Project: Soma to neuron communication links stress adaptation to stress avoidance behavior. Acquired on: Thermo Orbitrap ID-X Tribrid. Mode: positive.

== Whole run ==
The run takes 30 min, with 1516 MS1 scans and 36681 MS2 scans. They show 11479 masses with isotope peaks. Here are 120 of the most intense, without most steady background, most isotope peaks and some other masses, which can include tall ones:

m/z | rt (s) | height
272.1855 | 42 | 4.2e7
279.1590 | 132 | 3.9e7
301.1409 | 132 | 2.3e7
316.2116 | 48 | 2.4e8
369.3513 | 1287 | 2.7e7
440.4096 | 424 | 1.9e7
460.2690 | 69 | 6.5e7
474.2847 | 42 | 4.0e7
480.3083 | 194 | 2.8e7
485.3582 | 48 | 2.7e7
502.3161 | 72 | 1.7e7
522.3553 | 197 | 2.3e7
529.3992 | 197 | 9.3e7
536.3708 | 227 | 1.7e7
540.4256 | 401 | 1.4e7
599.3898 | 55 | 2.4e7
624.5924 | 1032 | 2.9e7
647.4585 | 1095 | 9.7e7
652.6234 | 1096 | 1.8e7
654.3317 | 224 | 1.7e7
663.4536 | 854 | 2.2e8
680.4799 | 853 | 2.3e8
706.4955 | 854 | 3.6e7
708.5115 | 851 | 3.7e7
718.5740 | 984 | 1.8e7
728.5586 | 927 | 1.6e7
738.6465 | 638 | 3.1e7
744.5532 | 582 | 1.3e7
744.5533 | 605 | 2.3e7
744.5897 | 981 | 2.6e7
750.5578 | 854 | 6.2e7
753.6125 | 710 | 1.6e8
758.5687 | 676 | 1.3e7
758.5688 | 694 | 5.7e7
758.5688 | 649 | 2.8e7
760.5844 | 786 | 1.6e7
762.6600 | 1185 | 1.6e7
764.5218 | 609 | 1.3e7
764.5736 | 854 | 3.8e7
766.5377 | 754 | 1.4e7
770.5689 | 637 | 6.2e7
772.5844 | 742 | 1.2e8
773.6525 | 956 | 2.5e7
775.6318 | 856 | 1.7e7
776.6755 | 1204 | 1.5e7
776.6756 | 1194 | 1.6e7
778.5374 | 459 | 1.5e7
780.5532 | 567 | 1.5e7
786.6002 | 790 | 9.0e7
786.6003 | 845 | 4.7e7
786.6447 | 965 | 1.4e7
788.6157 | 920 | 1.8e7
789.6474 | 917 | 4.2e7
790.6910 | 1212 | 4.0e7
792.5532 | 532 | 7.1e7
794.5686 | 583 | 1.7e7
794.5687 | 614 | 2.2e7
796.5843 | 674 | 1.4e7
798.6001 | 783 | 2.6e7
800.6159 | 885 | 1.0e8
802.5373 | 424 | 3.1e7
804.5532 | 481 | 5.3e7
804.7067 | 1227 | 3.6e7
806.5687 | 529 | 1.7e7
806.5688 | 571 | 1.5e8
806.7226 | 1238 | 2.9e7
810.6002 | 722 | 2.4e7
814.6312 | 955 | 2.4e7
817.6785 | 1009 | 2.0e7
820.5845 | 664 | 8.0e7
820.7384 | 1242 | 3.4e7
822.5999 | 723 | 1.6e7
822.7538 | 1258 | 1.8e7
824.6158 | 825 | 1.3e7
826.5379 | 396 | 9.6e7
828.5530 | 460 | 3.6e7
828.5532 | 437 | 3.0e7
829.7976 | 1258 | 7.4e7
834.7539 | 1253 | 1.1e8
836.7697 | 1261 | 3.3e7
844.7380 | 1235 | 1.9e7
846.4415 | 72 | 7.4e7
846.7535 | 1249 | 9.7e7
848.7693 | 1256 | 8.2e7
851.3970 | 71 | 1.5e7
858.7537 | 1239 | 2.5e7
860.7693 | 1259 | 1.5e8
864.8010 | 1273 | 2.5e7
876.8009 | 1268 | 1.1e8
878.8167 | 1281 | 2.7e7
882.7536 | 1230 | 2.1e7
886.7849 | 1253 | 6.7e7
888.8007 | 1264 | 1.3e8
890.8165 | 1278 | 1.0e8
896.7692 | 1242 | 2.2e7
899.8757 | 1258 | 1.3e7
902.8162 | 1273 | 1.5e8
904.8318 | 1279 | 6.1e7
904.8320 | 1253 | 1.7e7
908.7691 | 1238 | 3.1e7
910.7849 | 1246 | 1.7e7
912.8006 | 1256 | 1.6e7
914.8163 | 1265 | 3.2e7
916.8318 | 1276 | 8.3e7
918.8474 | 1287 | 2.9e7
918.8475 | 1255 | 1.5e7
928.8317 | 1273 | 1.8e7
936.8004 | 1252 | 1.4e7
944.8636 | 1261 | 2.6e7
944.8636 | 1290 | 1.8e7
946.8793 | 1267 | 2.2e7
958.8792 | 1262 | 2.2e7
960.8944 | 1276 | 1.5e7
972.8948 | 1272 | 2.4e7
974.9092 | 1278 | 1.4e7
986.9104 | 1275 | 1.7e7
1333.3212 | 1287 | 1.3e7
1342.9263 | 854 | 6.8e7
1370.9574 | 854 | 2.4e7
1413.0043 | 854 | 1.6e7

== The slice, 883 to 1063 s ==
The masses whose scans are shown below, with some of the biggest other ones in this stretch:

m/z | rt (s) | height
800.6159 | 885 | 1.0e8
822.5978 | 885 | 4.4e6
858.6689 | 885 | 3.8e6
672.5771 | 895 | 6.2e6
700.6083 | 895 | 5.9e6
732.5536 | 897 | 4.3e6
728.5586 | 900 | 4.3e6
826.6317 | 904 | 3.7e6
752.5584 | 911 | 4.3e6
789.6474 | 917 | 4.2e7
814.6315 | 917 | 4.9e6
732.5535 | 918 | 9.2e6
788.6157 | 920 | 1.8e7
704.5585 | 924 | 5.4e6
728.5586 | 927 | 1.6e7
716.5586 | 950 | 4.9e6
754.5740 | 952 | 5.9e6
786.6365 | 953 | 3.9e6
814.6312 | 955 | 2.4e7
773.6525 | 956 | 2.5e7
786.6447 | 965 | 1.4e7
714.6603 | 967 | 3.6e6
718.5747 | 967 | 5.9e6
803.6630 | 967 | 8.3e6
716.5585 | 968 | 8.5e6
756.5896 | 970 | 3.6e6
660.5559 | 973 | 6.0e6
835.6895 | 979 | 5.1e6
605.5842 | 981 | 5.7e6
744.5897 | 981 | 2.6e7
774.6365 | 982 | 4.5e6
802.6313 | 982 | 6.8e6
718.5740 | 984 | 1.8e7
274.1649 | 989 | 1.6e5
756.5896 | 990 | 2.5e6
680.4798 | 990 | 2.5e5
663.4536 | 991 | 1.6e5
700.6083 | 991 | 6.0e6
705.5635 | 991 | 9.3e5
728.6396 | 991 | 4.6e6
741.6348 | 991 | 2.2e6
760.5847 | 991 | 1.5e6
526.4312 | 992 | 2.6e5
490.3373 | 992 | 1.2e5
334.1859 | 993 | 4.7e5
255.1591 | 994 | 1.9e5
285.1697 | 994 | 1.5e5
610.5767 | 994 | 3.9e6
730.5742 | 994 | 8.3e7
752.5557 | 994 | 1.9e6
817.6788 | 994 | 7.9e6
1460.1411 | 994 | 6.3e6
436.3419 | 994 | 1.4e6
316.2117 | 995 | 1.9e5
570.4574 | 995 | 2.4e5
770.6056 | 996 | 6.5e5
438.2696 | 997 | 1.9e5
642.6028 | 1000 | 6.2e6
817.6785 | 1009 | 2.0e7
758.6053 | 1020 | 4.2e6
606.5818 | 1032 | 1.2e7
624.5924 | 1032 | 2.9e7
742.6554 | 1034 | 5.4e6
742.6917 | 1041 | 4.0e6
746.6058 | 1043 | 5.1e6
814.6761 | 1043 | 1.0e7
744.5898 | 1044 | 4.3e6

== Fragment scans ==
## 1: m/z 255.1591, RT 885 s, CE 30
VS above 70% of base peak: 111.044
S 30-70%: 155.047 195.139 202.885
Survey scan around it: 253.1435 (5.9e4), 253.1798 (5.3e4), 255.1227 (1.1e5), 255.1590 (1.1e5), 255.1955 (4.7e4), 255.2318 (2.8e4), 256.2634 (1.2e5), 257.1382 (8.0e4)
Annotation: Ion formula probably C14H23O4+. A better scan would help confirm this. The spectrum may be mixed.
Assigned peaks: 111.044: C6H7O2+ | 195.139: C12H19O2+

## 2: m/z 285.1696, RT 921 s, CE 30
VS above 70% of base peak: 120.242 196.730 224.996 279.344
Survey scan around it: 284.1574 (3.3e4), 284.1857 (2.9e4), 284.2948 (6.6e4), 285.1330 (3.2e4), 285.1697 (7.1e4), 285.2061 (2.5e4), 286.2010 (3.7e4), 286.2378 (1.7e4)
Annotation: Ion formula probably C15H25O5+. This ion alone may not settle the call. Some main peaks are unassigned, so the spectrum may be mixed.

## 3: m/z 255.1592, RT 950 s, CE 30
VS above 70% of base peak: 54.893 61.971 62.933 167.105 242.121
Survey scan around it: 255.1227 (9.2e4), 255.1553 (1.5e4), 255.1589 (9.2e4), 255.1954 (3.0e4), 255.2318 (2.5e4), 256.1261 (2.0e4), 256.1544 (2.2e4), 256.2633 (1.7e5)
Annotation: Ion formula probably C14H23O4+. A better scan would help confirm this. Some main peaks are unassigned, so the spectrum may be mixed. The spectrum may be mixed.

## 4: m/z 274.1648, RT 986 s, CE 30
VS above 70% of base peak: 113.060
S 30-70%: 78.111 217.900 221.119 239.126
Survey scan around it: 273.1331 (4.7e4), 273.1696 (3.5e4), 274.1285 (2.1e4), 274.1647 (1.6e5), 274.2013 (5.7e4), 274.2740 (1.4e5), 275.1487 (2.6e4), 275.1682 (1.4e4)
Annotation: The ion is C13H24NO5+. A better scan would help confirm this. The spectrum may be mixed.

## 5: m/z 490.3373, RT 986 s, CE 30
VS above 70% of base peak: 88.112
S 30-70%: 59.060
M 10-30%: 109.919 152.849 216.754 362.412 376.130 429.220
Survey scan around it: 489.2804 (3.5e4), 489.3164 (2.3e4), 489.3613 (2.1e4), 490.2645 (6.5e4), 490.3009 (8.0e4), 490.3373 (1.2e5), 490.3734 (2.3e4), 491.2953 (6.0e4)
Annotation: Small ions: 88.112 C5H14N+, 59.060 C2H7N2+. The spectrum may be mixed.

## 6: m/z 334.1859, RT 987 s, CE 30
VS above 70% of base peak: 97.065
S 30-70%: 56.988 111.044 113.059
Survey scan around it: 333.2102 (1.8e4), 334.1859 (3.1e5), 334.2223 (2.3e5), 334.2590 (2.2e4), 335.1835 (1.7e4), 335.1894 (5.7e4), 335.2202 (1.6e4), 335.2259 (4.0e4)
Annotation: The ion is C15H28NO7+. A better scan would help confirm this.
Assigned peaks: 97.065: C6H9O+ | 111.044: C6H7O2+ | 113.059: C6H9O2+

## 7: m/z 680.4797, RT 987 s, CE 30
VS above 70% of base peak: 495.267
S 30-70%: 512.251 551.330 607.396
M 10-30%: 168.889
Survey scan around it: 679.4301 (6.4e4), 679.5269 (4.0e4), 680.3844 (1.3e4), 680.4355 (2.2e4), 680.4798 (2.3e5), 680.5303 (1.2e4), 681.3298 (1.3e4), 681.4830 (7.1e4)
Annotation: Ion formula probably C42H67NO4P+.

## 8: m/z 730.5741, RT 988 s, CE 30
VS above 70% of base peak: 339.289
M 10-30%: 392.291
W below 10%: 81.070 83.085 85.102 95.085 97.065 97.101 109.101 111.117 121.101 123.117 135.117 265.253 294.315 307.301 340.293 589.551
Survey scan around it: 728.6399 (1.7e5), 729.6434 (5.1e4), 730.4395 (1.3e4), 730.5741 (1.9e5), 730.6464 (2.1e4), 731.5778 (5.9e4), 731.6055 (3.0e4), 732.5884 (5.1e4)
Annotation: The ion is C41H81NO7P+.
Assigned peaks: 81.070: C6H9+ | 83.085: C6H11+ | 95.085: C7H11+ | 97.101: C7H13+ | 121.101: C9H13+ | 135.117: C10H15+ | 294.315: C20H40N+ | 339.289: C21H39O3+ | 392.291: C20H43NO4P+

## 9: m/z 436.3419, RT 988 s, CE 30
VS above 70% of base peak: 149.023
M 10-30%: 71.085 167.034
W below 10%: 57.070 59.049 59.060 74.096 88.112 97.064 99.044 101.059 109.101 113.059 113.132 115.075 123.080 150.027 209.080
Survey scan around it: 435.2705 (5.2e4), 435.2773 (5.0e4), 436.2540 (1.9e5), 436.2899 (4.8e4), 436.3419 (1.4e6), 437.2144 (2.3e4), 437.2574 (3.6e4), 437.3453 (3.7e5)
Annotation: Likely formula C26H42O4 ([M+NH4]+, ion C26H46NO4+).
Assigned peaks: 57.070: C4H9+ | 71.085: C5H11+ | 149.023: C8H5O3+ | 167.034: C8H7O4+

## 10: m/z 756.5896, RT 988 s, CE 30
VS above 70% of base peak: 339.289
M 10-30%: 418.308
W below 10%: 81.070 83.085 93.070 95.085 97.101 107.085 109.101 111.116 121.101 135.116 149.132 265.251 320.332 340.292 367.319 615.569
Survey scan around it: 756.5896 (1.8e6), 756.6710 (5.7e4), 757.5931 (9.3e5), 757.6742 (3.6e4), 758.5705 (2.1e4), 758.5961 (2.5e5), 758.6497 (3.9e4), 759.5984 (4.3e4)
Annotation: Lipid PE O-38:3 (C43H82NO7P, [M+H]+); chains and positions are not fixed.
Assigned peaks: 81.070: C6H9+ | 83.085: C6H11+ | 95.085: C7H11+ | 97.101: C7H13+ | 109.101: C8H13+ | 121.101: C9H13+ | 339.289: C21H39O3+ | 418.308: C22H45NO4P+

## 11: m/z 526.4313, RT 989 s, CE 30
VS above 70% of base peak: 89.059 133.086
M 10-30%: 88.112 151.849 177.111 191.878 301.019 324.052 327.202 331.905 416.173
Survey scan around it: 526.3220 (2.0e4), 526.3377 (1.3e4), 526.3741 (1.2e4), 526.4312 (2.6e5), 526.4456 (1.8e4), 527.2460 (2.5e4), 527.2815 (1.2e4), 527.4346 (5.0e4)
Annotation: The ion is C27H60NO8+. Likely class: Organooxygen compounds.
Assigned peaks: 327.202: C14H31O8+

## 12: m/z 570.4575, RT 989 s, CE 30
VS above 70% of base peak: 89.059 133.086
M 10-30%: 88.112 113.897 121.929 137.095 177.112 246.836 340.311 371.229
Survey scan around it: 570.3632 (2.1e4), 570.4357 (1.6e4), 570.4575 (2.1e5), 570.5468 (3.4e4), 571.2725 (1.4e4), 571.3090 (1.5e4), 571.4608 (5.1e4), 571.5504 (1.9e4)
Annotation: Likely formula C29H60O9 ([M+NH4]+, ion C29H64NO9+).
Assigned peaks: 89.059: C4H9O2+ | 133.086: C6H13O3+ | 177.112: C8H17O4+
Ranked candidates for C29H60O9 [M+NH4]+: CCCCCCCCCCCC(C)OCCOCCOCCOCCOCCOCCOCCOCCO, p=26% | CCCCCCCCCCCCCOCCOCCOCCOCCOCCOCCOCCOCCO, p=14% | CCCCCCCCCCC(CC)OCCOCCOCCOCCOCCOCCOCCOCCO (in silico), p=4% | CCCCCCC(CCCCCC)OCCOCCOCCOCCOCCOCCOCCOCCO (in silico), p=3% | other, p=53%

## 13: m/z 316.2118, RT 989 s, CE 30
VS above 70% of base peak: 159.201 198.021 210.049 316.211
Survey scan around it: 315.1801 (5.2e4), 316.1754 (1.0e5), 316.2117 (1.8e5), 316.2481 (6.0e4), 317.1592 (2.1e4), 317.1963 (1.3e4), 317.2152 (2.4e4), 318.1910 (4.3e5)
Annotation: Ion formula probably C16H30NO5+. A better scan would help confirm this. Some main peaks are unassigned, so the spectrum may be mixed.

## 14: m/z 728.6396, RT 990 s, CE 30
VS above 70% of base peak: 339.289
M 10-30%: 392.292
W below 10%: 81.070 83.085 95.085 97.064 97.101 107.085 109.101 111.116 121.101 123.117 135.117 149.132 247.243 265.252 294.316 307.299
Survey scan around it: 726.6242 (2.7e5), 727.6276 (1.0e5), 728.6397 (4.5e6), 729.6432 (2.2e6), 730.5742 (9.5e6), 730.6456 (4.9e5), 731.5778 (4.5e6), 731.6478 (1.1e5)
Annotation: Ion formula probably C43H86NO7+. A better scan would help confirm this.
Assigned peaks: 81.070: C6H9+ | 83.085: C6H11+ | 95.085: C7H11+ | 97.101: C7H13+ | 109.101: C8H13+ | 121.101: C9H13+ | 135.117: C10H15+ | 265.252: C18H33O+ | 294.316: C20H40N+ | 307.299: C21H39O+ | 339.289: C21H39O3+ | 392.292: C24H40O4+•

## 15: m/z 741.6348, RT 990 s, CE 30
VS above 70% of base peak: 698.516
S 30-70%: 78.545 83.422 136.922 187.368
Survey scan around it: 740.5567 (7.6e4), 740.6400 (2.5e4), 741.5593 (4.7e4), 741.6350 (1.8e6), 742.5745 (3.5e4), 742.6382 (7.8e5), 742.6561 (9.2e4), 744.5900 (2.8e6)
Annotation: Ion formula probably C43H85N2O7+. This ion alone may not settle the call. Some main peaks are unassigned, so the spectrum may be mixed.

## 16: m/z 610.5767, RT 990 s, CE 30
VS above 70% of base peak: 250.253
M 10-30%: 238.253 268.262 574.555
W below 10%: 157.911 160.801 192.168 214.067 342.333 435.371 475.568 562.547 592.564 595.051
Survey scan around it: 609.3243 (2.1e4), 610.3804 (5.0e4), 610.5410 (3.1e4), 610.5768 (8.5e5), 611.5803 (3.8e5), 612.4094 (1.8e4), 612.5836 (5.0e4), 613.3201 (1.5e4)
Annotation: Lipid Cer 38:1;O3 (C38H75NO4, [M+H]+); chains and positions are not fixed.
Assigned peaks: 238.253: C16H32N+ | 250.253: C17H32N+ | 268.262: C17H34NO+ | 574.555: C38H72NO2+ | 592.564: C38H74NO3+

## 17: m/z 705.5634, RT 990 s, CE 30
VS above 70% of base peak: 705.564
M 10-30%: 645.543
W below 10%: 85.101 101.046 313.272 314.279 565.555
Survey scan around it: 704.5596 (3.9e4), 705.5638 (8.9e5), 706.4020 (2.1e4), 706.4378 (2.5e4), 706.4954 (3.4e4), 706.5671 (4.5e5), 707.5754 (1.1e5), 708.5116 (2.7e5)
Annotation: Tentatively the lipid PE O-34:1 (C39H78NO7P, [M+H]+). What was isolated is the M+1 isotope of that ion.

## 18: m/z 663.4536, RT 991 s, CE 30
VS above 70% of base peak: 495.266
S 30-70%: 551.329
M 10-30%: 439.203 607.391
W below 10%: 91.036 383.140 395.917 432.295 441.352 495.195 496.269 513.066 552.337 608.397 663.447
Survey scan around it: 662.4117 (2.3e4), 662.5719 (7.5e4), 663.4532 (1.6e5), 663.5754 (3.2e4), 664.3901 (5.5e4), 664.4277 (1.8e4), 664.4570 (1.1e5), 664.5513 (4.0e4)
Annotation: Neutral formula C42H63O4P ([M+H]+); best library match Tris(2,4-di-tert-butylphenyl)phosphate, SMILES CC(C)(C)c1ccc(OP(=O)(Oc2ccc(C(C)(C)C)cc2C(C)(C)C)Oc2ccc(C(C)(C)C)cc2C(C)(C)C)c(C(C)(C)C)c1.
Assigned peaks: 383.140: C22H24O4P+ | 439.203: C26H32O4P+ | 495.266: C30H40O4P+ | 607.391: C38H56O4P+ | 663.447: precursor

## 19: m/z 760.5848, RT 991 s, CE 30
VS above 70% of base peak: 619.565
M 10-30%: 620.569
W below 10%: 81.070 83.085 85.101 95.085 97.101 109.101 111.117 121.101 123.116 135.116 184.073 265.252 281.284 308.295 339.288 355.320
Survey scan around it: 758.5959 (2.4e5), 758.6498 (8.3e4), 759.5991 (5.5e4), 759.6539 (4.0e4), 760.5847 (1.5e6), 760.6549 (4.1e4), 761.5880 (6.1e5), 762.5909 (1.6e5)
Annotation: Lipid: PE 37:1 (C42H82NO8P, [M+H]+).
Assigned peaks: 81.070: C6H9+ | 83.085: C6H11+ | 95.085: C7H11+ | 97.101: C7H13+ | 109.101: C8H13+ | 265.252: C18H33O+ | 619.565: C40H75O4+

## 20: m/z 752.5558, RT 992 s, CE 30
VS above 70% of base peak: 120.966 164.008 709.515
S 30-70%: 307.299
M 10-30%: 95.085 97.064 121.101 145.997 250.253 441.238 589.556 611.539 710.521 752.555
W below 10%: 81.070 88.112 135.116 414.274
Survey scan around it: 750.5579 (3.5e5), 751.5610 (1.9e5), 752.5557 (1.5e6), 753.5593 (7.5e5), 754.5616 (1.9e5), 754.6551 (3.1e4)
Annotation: Likely the lipid PE O-36:2 (C41H80NO7P, [M+Na]+). This ion alone may not settle the call.
Assigned peaks: 81.070: C6H9+ | 88.112: C5H14N+ | 95.085: C7H11+ | 97.064: C6H9O+ | 121.101: C9H13+ | 135.116: C10H15+ | 145.997: C2H6NNaO3P+ | 164.008: C2H8NNaO4P+ | 250.253: C17H32N+ | 307.299: C21H39O+ | 414.274: C20H42NNaO4P+ | 441.238: C21H39NaO6P+ | 589.556: C39H73O3+ | 709.515: C39H75NaO7P+ | 752.555: precursor

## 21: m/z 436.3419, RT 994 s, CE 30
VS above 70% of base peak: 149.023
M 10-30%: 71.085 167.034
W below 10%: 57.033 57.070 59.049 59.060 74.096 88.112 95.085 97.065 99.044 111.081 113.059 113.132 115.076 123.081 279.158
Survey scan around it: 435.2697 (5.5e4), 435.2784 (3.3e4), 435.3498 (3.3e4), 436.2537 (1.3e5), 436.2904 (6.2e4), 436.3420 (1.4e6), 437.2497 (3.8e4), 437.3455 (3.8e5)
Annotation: Likely formula C26H42O4 ([M+NH4]+, ion C26H46NO4+). Likely class: Benzene and substituted derivatives.
Assigned peaks: 57.070: C4H9+ | 71.085: C5H11+ | 97.065: C6H9O+ | 99.044: C5H7O2+ | 149.023: C8H5O3+ | 167.034: C8H7O4+

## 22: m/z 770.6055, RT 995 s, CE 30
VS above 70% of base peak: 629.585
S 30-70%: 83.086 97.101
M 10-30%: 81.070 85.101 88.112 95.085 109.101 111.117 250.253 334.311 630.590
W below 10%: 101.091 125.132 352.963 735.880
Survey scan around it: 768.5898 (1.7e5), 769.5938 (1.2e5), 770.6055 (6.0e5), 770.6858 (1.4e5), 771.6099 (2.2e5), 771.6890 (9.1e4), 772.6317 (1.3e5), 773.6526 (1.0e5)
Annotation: Likely formula C44H84NO7P ([M+H]+, ion C44H85NO7P+).
Assigned peaks: 81.070: C6H9+ | 83.086: C6H11+ | 85.101: C6H13+ | 88.112: C5H14N+ | 95.085: C7H11+ | 97.101: C7H13+ | 109.101: C8H13+ | 111.117: C8H15+ | 125.132: C9H17+ | 250.253: C17H32N+ | 334.311: C22H40NO+ | 629.585: C42H77O3+

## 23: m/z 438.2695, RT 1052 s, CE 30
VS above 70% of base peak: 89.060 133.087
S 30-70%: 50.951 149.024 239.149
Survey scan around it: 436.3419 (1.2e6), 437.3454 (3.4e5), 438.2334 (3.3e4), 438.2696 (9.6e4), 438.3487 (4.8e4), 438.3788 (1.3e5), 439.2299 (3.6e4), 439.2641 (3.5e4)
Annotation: Ion formula probably C20H40NO9+. The call may need more than this one scan. The spectrum may be mixed.
Assigned peaks: 89.060: C4H9O2+ | 133.087: C6H13O3+ | 149.024: C8H5O3+ | 239.149: C10H23O6+

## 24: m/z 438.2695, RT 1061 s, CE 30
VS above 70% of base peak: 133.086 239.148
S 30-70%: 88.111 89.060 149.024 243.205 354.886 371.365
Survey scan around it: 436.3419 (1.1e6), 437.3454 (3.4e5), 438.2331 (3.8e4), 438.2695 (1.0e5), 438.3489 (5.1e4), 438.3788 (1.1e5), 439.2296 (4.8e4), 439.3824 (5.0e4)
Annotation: Ion formula probably C20H40NO9+. The call may need more than this one scan. The spectrum may be mixed.
Assigned peaks: 89.060: C4H9O2+ | 133.086: C6H13O3+ | 149.024: C8H5O3+ | 239.148: C10H23O6+

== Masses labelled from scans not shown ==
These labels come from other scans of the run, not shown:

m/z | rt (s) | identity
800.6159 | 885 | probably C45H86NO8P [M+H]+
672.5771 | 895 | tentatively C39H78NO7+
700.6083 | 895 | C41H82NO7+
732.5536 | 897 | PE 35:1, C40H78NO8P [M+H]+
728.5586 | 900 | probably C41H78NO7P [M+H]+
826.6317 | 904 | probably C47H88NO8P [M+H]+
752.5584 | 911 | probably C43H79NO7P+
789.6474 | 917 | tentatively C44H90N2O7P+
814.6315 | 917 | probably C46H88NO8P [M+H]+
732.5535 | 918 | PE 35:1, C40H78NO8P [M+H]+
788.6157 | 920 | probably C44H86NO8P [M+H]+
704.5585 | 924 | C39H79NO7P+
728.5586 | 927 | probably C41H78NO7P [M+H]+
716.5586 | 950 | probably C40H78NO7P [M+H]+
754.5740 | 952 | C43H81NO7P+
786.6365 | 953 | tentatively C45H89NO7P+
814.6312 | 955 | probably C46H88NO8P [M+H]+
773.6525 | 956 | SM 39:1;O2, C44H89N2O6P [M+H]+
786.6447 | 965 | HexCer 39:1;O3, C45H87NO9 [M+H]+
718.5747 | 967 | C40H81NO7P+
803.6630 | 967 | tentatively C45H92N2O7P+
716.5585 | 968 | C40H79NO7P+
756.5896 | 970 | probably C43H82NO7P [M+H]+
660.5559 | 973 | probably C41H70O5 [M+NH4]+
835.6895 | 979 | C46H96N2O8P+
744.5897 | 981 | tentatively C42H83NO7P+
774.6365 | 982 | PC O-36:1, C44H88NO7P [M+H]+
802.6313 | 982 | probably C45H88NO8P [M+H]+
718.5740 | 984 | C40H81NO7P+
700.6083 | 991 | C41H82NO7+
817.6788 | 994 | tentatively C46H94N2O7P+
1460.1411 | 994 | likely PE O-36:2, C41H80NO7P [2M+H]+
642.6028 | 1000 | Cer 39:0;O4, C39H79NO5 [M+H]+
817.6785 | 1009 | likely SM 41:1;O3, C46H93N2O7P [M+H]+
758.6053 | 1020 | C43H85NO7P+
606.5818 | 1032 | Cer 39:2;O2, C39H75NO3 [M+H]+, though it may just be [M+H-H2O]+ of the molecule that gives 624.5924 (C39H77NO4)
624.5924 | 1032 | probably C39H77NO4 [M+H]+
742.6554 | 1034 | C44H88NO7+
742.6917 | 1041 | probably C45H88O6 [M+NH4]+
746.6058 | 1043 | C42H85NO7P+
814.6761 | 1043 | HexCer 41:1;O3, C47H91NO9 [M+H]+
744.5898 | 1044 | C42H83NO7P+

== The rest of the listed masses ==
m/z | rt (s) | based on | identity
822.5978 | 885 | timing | probably [M+Na]+ of the molecule that gives 800.6159 (C45H86NO8P)
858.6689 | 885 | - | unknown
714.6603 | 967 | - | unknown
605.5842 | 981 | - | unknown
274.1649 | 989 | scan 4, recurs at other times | probably C13H24NO5+ (the spectrum may be mixed) (perhaps background, or a peak's tail)
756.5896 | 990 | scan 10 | PE O-38:3, C43H82NO7P [M+H]+
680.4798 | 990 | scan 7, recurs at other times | tentatively C42H67NO4P+ (perhaps background, or a peak's tail)
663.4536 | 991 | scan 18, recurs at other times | putatively Tris(2,4-di-tert-butylphenyl)phosphate, C42H63O4P [M+H]+, usually a lab contaminant (perhaps background, or a peak's tail)
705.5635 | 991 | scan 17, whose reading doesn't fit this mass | unknown
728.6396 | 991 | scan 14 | tentatively C43H86NO7+
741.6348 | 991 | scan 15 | tentatively C43H85N2O7+ (the spectrum may be mixed)
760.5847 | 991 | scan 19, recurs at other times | PE 37:1, C42H82NO8P [M+H]+ (perhaps background, or a peak's tail)
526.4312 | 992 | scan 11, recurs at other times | C27H60NO8+ (perhaps background, or a peak's tail)
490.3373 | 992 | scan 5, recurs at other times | unknown (perhaps background, or a peak's tail)
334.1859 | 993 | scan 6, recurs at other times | probably C15H28NO7+ (perhaps background, or a peak's tail)
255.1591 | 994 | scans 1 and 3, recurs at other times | tentatively C14H23O4+ (the spectrum may be mixed) (perhaps background, or a peak's tail)
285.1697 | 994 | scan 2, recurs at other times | tentatively C15H25O5+ (the spectrum may be mixed) (perhaps background, or a peak's tail)
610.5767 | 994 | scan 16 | Cer 38:1;O3, C38H75NO4 [M+H]+
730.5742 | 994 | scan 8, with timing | probably [M+H]+ of the molecule that gives 1460.1411 (likely PE O-36:2)
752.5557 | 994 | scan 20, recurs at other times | likely PE O-36:2, C41H80NO7P [M+Na]+ (perhaps background, or a peak's tail)
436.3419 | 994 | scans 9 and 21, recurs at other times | probably C26H42O4 [M+NH4]+ (perhaps background, or a peak's tail)
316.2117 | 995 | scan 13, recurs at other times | tentatively C16H30NO5+ (the spectrum may be mixed) (perhaps background, or a peak's tail)
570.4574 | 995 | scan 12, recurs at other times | probably C29H60O9 [M+NH4]+ (perhaps background, or a peak's tail)
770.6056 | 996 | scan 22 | probably C44H84NO7P [M+H]+
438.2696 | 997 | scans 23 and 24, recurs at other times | tentatively C20H40NO9+ (the spectrum may be mixed) (perhaps background, or a peak's tail)

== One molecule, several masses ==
- At 885 s, 2 masses probably come from one molecule, C45H86NO8P: 800.6159 [M+H]+ and 822.5978 [M+Na]+.
- At 994 s, 2 masses probably come from one molecule, likely PE O-36:2 (C41H80NO7P): 1460.1411 [2M+H]+ and 730.5742 [M+H]+.